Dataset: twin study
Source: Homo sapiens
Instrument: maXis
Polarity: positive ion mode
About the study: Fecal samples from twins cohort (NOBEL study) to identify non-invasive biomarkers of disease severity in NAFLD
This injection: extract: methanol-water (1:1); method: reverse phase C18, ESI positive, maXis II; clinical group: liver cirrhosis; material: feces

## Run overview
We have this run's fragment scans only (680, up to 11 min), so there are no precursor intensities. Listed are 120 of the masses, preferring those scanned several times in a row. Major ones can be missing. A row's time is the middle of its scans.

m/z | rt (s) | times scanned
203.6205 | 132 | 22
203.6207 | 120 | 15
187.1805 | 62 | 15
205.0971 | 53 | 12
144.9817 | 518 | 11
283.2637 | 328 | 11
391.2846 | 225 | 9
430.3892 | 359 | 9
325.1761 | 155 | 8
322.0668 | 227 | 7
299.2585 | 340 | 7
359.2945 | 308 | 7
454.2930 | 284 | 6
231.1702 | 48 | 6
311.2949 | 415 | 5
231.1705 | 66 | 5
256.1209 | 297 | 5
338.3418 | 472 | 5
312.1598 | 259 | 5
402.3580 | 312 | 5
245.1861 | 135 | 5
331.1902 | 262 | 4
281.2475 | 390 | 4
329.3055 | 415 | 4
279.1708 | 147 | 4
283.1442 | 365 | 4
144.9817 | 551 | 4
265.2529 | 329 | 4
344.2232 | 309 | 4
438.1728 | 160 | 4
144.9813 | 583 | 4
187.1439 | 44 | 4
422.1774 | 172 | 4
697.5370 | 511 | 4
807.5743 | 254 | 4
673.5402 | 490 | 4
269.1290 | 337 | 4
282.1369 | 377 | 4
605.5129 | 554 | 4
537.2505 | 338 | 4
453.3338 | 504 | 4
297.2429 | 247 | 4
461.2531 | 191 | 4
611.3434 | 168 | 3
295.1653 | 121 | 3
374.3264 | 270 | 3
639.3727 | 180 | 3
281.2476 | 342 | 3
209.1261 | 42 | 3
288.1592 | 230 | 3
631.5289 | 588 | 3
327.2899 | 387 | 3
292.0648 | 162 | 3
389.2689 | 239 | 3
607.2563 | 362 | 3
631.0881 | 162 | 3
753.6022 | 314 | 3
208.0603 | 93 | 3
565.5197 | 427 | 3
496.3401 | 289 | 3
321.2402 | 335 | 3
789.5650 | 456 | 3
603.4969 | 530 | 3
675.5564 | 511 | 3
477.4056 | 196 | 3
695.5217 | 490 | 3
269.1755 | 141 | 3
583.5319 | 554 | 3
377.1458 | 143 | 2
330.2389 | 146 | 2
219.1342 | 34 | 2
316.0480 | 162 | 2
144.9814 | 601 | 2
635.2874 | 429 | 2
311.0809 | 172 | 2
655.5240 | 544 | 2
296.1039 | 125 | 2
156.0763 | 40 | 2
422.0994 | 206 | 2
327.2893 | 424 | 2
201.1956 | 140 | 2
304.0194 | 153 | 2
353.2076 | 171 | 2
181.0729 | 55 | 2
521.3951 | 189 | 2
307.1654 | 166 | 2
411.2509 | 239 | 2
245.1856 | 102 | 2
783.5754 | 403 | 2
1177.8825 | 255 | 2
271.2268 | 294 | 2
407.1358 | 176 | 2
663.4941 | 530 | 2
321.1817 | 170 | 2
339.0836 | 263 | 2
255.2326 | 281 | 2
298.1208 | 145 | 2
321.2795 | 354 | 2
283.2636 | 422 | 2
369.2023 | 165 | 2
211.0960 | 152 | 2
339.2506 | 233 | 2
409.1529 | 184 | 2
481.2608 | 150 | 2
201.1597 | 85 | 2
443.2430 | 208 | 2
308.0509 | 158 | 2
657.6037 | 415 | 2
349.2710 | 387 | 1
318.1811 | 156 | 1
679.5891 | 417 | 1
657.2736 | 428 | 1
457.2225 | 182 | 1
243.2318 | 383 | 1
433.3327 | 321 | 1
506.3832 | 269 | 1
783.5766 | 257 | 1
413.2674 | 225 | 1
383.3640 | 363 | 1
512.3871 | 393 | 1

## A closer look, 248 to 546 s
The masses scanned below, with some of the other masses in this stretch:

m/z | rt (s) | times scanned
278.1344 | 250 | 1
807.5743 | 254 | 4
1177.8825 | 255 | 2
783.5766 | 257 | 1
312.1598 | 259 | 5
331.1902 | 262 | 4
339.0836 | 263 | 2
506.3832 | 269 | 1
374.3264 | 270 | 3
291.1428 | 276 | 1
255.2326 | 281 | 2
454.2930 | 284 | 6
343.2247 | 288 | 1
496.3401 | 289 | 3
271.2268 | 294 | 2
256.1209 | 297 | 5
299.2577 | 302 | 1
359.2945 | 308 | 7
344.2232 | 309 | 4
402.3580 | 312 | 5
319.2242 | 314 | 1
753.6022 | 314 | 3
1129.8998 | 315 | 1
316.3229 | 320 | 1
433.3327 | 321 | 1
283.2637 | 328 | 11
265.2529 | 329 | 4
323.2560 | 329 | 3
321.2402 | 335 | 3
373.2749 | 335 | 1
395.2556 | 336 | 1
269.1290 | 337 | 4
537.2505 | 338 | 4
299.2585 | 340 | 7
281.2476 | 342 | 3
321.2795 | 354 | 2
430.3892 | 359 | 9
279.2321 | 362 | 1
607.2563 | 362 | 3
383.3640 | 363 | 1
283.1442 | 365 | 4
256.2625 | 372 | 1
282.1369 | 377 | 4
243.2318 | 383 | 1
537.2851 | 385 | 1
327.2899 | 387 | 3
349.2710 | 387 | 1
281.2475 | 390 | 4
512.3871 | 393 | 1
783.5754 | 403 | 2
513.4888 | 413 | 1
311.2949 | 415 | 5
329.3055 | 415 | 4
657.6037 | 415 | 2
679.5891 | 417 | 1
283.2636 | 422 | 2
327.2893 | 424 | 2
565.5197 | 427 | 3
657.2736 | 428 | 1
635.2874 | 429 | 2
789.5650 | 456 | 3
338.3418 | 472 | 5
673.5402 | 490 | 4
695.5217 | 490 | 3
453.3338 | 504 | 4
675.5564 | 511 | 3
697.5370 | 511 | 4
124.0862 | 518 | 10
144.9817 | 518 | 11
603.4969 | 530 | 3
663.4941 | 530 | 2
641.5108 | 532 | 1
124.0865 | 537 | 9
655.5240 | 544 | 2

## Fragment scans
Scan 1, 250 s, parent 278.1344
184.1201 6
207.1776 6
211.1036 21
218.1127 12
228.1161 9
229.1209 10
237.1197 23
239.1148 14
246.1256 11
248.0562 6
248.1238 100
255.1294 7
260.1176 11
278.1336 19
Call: Precursor loses CH2O to 248.1238, C2H4O2 to 218.1127. Candidate ion formulas, none certain: C10H20N3O6+, score 0.14.

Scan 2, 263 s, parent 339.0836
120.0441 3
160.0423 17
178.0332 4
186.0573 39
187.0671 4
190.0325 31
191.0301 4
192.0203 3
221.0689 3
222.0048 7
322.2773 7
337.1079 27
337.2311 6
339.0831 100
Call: [M+H]+ of C15H18N2O3S2; probably Pyochelin Methyl Ester, COC(=O)C1CSC(C2CSC(c3ccccc3O)=N2)N1C or a near isomer. Class: Carboxylic acids and derivatives.
Peaks: 120.0441 C7H6NO+; 160.0423 C6H10NO2S+; 186.0573 C8H12NO2S+; 190.0325 C10H8NOS+; 191.0301 C6H11N2OS2+; 222.0048 C10H8NOS2+; 339.0831 precursor
Candidates for C15H18N2O3S2 [M+H]+, with the chance of each: Pyochelin Methyl Ester, COC(=O)C1CSC(C2CSC(c3ccccc3O)=N2)N1C (0.45); Thiazostatin B, CN1C(C2CSC(c3ccccc3O)=N2)SCC1(C)C(=O)O (0.21); CCN1C(C(=O)O)CSC1C1CSC(c2ccccc2O)=N1 (0.07); not listed (0.27)

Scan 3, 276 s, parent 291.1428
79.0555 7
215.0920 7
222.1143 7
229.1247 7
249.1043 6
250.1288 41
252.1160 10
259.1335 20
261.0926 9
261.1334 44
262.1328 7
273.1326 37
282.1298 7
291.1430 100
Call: Precursor loses H2O to 273.1326.

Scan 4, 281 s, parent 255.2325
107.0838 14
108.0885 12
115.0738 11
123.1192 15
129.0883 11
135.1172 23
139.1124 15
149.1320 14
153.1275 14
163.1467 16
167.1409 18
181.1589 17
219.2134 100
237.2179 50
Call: Composition C16H31O2+; not identified further.

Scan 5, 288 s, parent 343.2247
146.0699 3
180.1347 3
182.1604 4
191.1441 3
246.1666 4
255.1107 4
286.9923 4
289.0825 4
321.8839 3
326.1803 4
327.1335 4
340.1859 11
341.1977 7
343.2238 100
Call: Best ion formula, uncertain: C22H31O3+. A better scan would help confirm this.

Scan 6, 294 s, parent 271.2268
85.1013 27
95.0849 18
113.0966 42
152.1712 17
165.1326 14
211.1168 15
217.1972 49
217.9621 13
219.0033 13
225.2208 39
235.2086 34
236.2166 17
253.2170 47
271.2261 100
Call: Composition C16H31O3+; not identified further. A better scan would help confirm this.

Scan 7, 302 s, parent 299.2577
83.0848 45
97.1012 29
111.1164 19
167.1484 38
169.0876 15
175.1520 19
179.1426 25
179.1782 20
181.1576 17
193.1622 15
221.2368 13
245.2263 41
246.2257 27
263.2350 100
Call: Composition C18H35O3+; not identified further. Some main peaks are unassigned, so the spectrum may be mixed.

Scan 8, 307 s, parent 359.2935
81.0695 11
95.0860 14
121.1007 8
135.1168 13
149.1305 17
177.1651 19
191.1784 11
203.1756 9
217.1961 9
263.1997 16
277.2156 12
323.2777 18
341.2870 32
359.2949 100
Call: Composition C24H39O2+; not identified further. A better scan would help confirm this.

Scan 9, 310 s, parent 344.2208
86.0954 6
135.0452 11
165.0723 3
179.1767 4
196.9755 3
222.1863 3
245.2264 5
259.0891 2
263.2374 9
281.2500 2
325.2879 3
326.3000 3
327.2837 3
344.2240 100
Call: Fragments with one fitting formula: 86.0954 C5H12N+. Possible markers: 86.0954 (leucine or isoleucine immonium).

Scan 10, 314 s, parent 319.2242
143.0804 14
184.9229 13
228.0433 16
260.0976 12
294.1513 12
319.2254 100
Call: Composition C18H32NaO3+; not identified further. This ion alone may not settle the call.

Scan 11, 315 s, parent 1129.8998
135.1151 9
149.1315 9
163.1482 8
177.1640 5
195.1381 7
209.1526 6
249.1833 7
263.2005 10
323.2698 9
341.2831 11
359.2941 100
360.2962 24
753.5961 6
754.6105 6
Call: Fragments with one fitting formula: 163.1482 C12H19+, 149.1315 C11H17+.

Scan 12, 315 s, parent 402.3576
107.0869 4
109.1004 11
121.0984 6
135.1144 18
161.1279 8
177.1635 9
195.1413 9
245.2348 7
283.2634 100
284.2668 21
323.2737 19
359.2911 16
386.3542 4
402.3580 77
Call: Best ion formula, uncertain: C23H48NO4+.
Peaks: 109.1004 C8H13+; 177.1635 C13H21+; 283.2634 C18H35O2+

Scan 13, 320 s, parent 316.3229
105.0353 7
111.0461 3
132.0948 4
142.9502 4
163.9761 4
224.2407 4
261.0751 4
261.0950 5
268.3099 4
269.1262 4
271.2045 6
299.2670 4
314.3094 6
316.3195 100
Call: Best ion formula, uncertain: C19H42NO2+. A better scan would help confirm this.

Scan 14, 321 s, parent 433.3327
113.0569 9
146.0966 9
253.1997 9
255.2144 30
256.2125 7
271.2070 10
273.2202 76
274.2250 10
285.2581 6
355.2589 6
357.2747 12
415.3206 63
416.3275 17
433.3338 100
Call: Precursor loses H2O to 415.3206. Fragments with one fitting formula: 146.0966 C10H12N+.

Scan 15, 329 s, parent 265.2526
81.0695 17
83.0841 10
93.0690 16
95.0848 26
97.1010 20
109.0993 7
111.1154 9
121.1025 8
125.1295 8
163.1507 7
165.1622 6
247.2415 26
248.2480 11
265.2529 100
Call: Composition C18H33O+; not identified further. A better scan would help confirm this.

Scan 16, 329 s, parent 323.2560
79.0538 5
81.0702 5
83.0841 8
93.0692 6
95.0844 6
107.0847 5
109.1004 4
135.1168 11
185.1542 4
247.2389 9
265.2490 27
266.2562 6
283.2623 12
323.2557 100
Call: Best ion formula, uncertain: C20H35O3+. A better scan would help confirm this.

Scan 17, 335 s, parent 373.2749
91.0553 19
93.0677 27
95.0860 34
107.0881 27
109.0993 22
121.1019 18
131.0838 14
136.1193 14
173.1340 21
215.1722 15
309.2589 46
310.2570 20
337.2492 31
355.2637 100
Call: Best ion formula, uncertain: C24H37O3+.

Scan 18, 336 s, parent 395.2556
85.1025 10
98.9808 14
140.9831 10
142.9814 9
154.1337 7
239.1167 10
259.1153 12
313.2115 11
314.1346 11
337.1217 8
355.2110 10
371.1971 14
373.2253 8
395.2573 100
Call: Composition C24H36NaO3+; not identified further. This ion alone may not settle the call.

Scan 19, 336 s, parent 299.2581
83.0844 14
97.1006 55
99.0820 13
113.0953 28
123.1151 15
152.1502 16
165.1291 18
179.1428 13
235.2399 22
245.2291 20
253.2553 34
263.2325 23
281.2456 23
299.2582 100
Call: Composition C18H35O3+; not identified further.

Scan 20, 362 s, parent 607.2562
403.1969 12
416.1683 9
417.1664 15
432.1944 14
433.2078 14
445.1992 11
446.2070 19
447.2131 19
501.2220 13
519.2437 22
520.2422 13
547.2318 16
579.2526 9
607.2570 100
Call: Precursor loses C2H4O2 to 547.2318.

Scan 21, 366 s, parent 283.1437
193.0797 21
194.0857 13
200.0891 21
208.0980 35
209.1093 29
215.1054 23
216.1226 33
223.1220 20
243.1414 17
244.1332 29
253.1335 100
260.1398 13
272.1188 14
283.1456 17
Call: Likely formula C17H18N2O2 ([M+H]+, ion C17H19N2O2+).
Peaks: 208.0980 C14H12N2+•; 215.1054 C14H15O2+ loss of C3H4N2; 223.1220 C15H15N2+ loss of C2H4O2; 244.1332 C15H18NO2+ loss of C2HN; 253.1335 C16H17N2O+ loss of CH2O; 283.1456 precursor
Candidates for C17H18N2O2 [M+H]+, with the chance of each: CC12CCC(C(=O)O)(c3nc4ccccc4nc31)C2(C)C (0.07); Lysergic acid methyl ester, COC(=O)C1C=C2c3cccc4[nH]cc(c34)CC2N(C)C1 (0.05); not listed (0.88)

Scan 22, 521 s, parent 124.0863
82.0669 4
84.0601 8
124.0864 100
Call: Best ion formula, uncertain: C6H10N3+. A better scan would help confirm this.

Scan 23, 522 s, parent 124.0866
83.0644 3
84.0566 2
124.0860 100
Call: Composition C6H10N3+; not identified further. A better scan would help confirm this.

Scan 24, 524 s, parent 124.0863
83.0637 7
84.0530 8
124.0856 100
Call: Composition C6H10N3+; not identified further. A better scan would help confirm this.

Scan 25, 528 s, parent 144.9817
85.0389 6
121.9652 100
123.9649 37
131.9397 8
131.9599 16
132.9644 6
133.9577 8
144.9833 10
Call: Likely inorganic or metal-containing ion.

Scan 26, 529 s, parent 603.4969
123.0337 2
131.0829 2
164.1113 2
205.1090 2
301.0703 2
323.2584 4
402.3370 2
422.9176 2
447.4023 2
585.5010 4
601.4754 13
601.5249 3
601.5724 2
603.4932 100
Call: Best ion formula, uncertain: C38H67O5+.

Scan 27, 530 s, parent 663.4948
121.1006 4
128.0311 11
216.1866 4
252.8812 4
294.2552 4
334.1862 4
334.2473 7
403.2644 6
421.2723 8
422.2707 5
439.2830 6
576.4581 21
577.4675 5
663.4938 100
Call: Best ion formula, uncertain: C36H68N2NaO7+. A better scan would help confirm this.
Peaks: 121.1006 C9H13+; 128.0311 C3H7NNaO3+; 216.1866 C16H24+•; 334.1862 C15H28NO7+; 403.2644 C19H40NaO7+; 663.4938 precursor
Candidates for C36H68N2O7 [M+Na]+, with the chance of each: CC(C)CCCCCCCCCCCC(=O)OC(CCCCCCCCCCC(C)C)CC(=O)NCC(=O)NC(CO)C(=O)O (0.28); Topostin D (D640), CCCCCCCCCCCCCC(CC(=O)NCC(=O)NC(CO)C(=O)O)OC(=O)CCCCCCCCCCCC(C)C (0.10); not listed (0.62)

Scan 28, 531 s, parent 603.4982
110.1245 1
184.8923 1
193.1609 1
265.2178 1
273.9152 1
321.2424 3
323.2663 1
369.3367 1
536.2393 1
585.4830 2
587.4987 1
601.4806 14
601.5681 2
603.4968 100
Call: Composition C38H67O5+; not identified further.

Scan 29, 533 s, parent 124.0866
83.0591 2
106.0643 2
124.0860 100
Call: Composition C6H10N3+; not identified further. A better scan would help confirm this.

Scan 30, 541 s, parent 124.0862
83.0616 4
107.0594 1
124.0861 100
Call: Composition C6H10N3+; not identified further. A better scan would help confirm this.

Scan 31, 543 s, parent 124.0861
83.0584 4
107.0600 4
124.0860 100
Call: Composition C6H10N3+; not identified further. A better scan would help confirm this.

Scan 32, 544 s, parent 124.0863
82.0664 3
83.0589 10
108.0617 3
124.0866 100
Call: Composition C6H10N3+; not identified further. A better scan would help confirm this.

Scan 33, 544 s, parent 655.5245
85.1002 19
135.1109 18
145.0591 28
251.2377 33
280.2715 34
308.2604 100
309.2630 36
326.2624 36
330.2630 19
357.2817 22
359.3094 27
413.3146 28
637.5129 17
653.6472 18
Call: Composition C37H71N2O7+; not identified further. A better scan would help confirm this.

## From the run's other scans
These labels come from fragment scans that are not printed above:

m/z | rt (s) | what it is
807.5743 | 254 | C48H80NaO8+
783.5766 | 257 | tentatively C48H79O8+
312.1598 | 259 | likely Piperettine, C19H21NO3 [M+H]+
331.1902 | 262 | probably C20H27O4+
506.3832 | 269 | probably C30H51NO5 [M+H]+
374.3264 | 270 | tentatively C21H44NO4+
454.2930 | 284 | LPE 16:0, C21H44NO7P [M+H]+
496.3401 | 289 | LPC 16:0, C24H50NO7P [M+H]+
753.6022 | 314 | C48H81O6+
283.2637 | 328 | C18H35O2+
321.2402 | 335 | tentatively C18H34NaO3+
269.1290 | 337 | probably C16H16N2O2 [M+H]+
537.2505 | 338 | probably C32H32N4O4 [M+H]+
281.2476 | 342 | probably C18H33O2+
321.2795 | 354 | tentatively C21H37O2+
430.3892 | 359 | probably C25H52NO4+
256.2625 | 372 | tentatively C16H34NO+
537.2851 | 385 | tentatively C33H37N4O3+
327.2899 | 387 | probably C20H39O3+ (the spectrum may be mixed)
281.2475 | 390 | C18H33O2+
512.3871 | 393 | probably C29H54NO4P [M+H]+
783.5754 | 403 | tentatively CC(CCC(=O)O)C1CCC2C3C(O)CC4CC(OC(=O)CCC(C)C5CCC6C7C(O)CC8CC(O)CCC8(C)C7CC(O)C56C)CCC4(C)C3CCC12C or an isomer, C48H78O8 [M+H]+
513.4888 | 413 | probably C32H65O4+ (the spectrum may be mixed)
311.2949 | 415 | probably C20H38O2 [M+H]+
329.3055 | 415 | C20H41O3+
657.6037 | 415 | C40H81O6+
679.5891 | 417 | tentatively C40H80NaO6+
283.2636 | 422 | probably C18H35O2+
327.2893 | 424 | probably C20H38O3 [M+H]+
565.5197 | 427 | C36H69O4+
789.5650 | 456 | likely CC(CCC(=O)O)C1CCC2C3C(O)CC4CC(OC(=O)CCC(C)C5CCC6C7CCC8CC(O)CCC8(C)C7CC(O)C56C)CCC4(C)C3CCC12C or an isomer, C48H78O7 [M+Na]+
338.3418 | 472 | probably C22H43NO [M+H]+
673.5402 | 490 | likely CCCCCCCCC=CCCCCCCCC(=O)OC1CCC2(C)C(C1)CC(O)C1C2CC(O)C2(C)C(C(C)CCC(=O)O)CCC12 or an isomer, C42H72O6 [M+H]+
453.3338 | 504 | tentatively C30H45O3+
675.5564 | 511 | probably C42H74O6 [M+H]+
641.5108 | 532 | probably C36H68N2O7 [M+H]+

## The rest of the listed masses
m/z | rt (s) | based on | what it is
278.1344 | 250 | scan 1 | unassigned
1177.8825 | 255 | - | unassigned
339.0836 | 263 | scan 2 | likely Pyochelin Methyl Ester or an isomer, C15H18N2O3S2 [M+H]+
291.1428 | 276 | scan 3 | unassigned
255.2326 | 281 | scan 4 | probably C16H31O2+
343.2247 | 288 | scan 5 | tentatively C22H31O3+
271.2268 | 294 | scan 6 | probably C16H31O3+
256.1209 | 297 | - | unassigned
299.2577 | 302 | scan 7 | probably C18H35O3+ (the spectrum may be mixed)
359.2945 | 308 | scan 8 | probably C24H39O2+
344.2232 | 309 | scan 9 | unassigned
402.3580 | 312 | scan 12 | tentatively C23H48NO4+
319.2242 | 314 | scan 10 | probably C18H32NaO3+
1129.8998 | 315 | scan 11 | unassigned
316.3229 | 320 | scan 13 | tentatively C19H42NO2+
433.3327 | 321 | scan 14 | unassigned
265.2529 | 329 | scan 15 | probably C18H33O+
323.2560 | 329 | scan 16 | tentatively C20H35O3+
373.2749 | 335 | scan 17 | tentatively C24H37O3+
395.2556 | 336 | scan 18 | probably C24H36NaO3+
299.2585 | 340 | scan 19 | probably C18H35O3+
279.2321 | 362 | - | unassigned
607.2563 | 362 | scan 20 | unassigned
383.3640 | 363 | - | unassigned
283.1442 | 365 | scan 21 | probably C17H18N2O2 [M+H]+
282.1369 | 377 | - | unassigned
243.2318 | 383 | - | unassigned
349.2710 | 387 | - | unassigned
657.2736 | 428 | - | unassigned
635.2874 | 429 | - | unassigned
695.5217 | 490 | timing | probably [M+Na]+ of the molecule that gives 673.5402 (C42H72O6)
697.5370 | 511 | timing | probably [M+Na]+ of the molecule that gives 675.5564 (C42H74O6)
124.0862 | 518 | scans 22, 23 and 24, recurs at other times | tentatively C6H10N3+ (perhaps background, or a peak's tail)
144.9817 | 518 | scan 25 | probably an inorganic or metal-containing ion
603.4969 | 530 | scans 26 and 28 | tentatively C38H67O5+
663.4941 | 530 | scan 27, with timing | probably [M+Na]+ of the molecule that gives 641.5108 (C36H68N2O7)
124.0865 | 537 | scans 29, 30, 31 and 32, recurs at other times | probably C6H10N3+ (perhaps background, or a peak's tail)
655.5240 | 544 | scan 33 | probably C37H71N2O7+

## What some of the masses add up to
- At 490 s, 2 masses probably come from one molecule, likely CCCCCCCCC=CCCCCCCCC(=O)OC1CCC2(C)C(C1)CC(O)C1C2CC(O)C2(C)C(C(C)CCC(=O)O)CCC12 or an isomer (C42H72O6): 673.5402 [M+H]+ and 695.5217 [M+Na]+.
- At 511 s, 2 masses probably come from one molecule, C42H74O6: 675.5564 [M+H]+ and 697.5370 [M+Na]+.
- At 532 s, 2 masses probably come from one molecule, C36H68N2O7: 641.5108 [M+H]+ and 663.4941 [M+Na]+.